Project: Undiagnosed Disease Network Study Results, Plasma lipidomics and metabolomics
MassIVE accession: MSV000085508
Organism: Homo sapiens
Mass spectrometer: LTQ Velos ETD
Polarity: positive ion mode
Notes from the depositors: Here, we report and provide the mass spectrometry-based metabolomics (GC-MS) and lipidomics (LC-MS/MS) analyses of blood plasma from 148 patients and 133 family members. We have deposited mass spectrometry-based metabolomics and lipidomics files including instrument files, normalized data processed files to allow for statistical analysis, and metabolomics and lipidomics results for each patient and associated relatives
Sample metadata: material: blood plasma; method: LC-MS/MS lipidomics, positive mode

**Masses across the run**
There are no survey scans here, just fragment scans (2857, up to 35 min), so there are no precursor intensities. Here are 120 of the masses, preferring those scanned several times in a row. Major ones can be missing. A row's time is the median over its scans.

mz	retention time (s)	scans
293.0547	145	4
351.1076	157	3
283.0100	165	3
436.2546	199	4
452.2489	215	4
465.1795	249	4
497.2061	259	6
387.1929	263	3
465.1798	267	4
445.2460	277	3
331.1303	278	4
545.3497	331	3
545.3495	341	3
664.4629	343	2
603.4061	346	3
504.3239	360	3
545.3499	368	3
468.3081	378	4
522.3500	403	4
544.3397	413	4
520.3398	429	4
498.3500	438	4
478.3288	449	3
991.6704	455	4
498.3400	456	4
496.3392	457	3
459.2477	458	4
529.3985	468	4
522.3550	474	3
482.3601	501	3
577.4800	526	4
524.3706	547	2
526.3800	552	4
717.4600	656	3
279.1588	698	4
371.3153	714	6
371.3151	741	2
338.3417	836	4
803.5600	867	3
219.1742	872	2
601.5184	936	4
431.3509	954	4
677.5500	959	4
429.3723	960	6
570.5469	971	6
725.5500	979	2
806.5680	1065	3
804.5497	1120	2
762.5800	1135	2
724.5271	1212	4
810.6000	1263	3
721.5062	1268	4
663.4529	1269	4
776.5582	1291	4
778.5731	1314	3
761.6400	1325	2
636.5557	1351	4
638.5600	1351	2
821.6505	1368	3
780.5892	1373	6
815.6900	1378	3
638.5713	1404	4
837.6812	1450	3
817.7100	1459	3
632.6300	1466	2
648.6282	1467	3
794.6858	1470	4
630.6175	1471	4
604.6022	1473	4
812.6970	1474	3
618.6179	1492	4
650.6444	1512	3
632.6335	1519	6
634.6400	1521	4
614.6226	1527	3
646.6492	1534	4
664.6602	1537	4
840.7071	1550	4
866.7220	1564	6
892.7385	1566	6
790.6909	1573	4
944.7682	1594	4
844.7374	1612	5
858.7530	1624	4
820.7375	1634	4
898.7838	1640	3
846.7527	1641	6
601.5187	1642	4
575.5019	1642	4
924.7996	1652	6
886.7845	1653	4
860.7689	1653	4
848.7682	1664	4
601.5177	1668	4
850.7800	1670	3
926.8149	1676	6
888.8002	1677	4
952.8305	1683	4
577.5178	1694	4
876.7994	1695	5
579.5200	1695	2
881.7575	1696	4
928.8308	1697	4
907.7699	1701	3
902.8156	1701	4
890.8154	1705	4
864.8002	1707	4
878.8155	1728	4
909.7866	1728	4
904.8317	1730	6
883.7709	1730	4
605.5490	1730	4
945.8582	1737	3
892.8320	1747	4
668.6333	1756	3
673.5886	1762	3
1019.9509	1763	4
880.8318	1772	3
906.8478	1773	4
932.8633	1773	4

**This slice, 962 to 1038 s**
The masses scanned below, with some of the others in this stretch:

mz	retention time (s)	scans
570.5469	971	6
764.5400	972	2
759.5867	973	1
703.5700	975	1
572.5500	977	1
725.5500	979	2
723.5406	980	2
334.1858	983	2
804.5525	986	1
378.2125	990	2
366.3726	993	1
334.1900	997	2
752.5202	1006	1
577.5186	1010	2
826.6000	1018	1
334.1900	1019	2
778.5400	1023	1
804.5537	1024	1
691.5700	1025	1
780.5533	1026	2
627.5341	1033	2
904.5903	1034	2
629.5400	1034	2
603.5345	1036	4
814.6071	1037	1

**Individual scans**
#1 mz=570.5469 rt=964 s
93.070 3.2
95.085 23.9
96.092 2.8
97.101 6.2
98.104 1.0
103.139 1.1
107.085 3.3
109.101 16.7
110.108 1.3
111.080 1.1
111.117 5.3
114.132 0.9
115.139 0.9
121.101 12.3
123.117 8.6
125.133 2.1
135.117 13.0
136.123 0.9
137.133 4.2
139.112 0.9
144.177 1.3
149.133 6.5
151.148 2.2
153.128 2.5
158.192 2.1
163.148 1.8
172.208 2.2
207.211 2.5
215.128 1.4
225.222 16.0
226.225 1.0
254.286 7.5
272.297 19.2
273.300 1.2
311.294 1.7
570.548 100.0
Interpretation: By mass alone: 163.148 C12H19+, 153.128 C10H17O+, 151.148 C11H19+, 149.133 C11H17+, 137.133 C10H17+, 135.117 C10H15+, 125.133 C9H17+, 123.117 C9H15+, 121.101 C9H13+, 111.117 C8H15+, 109.101 C8H13+, 107.085 C8H11+, 97.101 C7H13+, 95.085 C7H11+, 93.070 C7H9+.

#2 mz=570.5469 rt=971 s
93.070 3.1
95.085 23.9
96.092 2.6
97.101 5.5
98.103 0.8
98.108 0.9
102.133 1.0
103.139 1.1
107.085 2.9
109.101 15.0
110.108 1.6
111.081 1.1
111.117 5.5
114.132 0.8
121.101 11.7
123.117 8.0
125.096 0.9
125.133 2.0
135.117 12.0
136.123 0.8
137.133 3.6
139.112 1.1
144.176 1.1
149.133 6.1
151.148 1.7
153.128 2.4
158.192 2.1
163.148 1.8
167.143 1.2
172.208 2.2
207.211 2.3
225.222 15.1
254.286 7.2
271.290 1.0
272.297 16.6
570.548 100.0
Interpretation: By mass alone: 167.143 C11H19O+, 163.148 C12H19+, 153.128 C10H17O+, 151.148 C11H19+, 149.133 C11H17+, 137.133 C10H17+, 135.117 C10H15+, 125.133 C9H17+, 123.117 C9H15+, 121.101 C9H13+, 111.117 C8H15+, 109.101 C8H13+, 107.085 C8H11+, 97.101 C7H13+, 95.085 C7H11+, 93.070 C7H9+.

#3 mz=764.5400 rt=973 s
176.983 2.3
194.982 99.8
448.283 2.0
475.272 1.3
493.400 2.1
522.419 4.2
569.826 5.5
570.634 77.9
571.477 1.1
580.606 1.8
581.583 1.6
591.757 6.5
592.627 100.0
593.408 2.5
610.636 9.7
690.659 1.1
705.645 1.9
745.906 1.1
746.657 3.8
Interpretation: Tentative composition C40H79NO10P+. A better scan would help confirm this. Some main peaks are unassigned, so the spectrum may be mixed.

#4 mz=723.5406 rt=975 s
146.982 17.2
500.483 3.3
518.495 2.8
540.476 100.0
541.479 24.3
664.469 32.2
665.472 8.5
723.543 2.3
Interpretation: Tentatively the lipid SM 34:2;O2 (C39H77N2O6P, [M+Na]+). (p = 0.53).
Fragment ions: m/z 146.982 C2H5NaO4P+; m/z 664.469 C36H68NNaO6P+ (C3H9N lost); m/z 723.543 C39H77N2NaO6P+ precursor

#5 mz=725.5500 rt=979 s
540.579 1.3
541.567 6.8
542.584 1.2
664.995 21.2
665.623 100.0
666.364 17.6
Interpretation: Tentative composition C39H77N2NaO6P+. What was isolated is the M+2 isotope of that ion.

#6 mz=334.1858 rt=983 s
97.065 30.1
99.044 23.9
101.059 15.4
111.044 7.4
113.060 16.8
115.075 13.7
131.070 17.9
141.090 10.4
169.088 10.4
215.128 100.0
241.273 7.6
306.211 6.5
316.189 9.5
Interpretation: Tentative composition C15H28NO7+. The call may need more than this one scan. (p = 0.81).
Fragment ions: m/z 97.065 C6H9O+; m/z 99.044 C5H7O2+; m/z 101.059 C5H9O2+; m/z 111.044 C6H7O2+; m/z 113.060 C6H9O2+; m/z 115.075 C6H11O2+; m/z 131.070 C6H11O3+; m/z 141.090 C8H13O2+; m/z 169.088 C12H11N+•; m/z 215.128 C11H19O4+

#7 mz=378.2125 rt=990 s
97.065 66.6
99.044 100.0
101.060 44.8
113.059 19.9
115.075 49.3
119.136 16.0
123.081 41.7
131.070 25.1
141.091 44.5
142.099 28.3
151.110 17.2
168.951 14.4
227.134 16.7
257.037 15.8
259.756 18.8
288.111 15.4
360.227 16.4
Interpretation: By mass alone: 141.091 C8H13O2+, 131.070 C6H11O3+, 123.081 C8H11O+, 115.075 C6H11O2+, 101.060 C5H9O2+, 99.044 C5H7O2+, 97.065 C6H9O+. Ranked ion formulas (unconfirmed): C17H32NO8+, score 0.39.

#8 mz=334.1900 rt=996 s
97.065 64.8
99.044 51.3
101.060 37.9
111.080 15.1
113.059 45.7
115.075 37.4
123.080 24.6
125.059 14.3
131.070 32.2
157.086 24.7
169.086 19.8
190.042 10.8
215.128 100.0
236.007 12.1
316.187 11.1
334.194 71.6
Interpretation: By mass alone: 157.086 C8H13O3+, 131.070 C6H11O3+, 123.080 C8H11O+, 115.075 C6H11O2+, 111.080 C7H11O+, 101.060 C5H9O2+, 97.065 C6H9O+.

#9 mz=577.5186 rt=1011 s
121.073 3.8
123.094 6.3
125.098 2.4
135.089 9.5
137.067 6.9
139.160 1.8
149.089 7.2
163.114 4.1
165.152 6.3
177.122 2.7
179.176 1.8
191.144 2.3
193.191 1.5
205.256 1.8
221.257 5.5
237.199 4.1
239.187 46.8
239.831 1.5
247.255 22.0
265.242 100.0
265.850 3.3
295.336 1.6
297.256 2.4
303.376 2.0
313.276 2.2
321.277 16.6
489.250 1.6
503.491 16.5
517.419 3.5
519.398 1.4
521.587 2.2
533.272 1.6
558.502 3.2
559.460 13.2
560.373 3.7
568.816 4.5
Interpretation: Composition C37H69O4+; not identified further. A better scan would help confirm this. Some main peaks are unassigned, so the spectrum may be mixed.

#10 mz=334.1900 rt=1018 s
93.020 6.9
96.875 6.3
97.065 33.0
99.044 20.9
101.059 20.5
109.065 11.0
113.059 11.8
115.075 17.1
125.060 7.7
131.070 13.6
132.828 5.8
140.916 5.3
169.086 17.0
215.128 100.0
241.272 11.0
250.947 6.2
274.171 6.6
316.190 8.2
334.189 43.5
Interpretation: By mass alone: 131.070 C6H11O3+, 125.060 C7H9O2+, 115.075 C6H11O2+, 113.059 C6H9O2+, 109.065 C7H9O+, 101.059 C5H9O2+, 99.044 C5H7O2+, 97.065 C6H9O+.

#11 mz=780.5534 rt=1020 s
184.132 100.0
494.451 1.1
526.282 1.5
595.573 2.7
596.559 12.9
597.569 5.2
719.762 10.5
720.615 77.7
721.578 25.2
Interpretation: Composition C44H79NO8P+; not identified further. A better scan would help confirm this.

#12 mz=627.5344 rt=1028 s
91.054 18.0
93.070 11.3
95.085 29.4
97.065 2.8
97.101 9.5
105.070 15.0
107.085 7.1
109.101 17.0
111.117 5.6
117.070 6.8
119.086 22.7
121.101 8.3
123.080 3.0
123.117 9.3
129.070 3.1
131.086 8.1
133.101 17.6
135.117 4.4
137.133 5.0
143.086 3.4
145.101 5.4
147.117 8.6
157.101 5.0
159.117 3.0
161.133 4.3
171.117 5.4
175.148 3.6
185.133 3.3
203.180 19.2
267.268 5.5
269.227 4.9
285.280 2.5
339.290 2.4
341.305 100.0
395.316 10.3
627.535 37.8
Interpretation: Tentative composition C41H71O4+.
Fragment ions: m/z 91.054 C7H7+; m/z 93.070 C7H9+; m/z 95.085 C7H11+; m/z 97.101 C7H13+; m/z 105.070 C8H9+; m/z 107.085 C8H11+; m/z 109.101 C8H13+; m/z 111.117 C8H15+; m/z 117.070 C9H9+; m/z 119.086 C9H11+; m/z 121.101 C9H13+; m/z 123.117 C9H15+; m/z 131.086 C10H11+; m/z 133.101 C10H13+; m/z 135.117 C10H15+; m/z 137.133 C10H17+; m/z 145.101 C11H13+; m/z 147.117 C11H15+; m/z 157.101 C12H13+; m/z 161.133 C12H17+; m/z 171.117 C13H15+; m/z 203.180 C15H23+; m/z 267.268 C18H35O+; m/z 269.227 C20H29+; m/z 341.305 C21H41O3+; m/z 395.316 C24H43O4+; m/z 627.535 C41H71O4+ precursor

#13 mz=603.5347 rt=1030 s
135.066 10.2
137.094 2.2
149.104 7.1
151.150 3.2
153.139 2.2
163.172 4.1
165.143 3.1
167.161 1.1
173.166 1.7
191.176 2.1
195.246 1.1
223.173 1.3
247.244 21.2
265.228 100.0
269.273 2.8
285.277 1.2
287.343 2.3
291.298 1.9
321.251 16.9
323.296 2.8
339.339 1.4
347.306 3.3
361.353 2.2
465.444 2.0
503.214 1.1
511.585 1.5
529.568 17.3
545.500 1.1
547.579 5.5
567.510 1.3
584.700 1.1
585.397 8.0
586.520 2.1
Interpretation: Tentative composition C39H71O4+. Some main peaks are unassigned, so the spectrum may be mixed.

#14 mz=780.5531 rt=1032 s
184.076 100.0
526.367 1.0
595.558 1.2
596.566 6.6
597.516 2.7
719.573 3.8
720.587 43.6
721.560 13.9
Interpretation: Probably PC 36:5, C44H78NO8P, as [M+H]+. (p = 0.85).
Fragment ions: m/z 184.076 C12H10NO+

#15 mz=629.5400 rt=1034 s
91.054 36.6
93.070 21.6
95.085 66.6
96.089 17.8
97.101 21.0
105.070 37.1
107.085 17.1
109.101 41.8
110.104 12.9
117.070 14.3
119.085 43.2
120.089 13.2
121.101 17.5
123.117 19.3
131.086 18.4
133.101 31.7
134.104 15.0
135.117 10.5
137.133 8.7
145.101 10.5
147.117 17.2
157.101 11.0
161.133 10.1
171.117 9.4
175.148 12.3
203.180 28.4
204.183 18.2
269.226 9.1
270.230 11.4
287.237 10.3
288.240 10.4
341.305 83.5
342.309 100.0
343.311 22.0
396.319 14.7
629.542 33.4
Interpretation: Tentative composition C41H71O4+. What was isolated is the M+2 isotope of that ion. (p = 0.83)

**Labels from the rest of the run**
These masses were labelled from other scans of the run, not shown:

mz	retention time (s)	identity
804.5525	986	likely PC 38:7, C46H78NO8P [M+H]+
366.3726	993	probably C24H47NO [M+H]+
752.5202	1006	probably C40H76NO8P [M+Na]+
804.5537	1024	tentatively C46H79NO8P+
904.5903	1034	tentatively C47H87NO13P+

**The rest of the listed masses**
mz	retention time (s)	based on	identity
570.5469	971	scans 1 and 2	unlabelled
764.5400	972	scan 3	tentatively C40H79NO10P+ (the spectrum may be mixed)
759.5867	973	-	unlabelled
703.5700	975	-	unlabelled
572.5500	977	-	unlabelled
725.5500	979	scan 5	perhaps an isotope peak of C39H77N2NaO6P+
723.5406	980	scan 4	tentatively SM 34:2;O2, C39H77N2O6P [M+Na]+
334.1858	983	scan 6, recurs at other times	tentatively C15H28NO7+ (perhaps background, or a peak's tail)
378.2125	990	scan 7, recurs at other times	unlabelled (perhaps background, or a peak's tail)
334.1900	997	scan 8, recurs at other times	unlabelled (perhaps background, or a peak's tail)
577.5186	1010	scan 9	probably C37H69O4+ (the spectrum may be mixed)
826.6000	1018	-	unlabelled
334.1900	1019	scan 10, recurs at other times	unlabelled (perhaps background, or a peak's tail)
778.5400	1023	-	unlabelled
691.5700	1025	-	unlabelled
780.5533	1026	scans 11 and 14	likely PC 36:5, C44H78NO8P [M+H]+
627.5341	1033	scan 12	tentatively C41H71O4+
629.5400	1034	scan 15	perhaps an isotope peak of C41H71O4+
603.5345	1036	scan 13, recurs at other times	tentatively C39H71O4+ (the spectrum may be mixed) (perhaps background, or a peak's tail)
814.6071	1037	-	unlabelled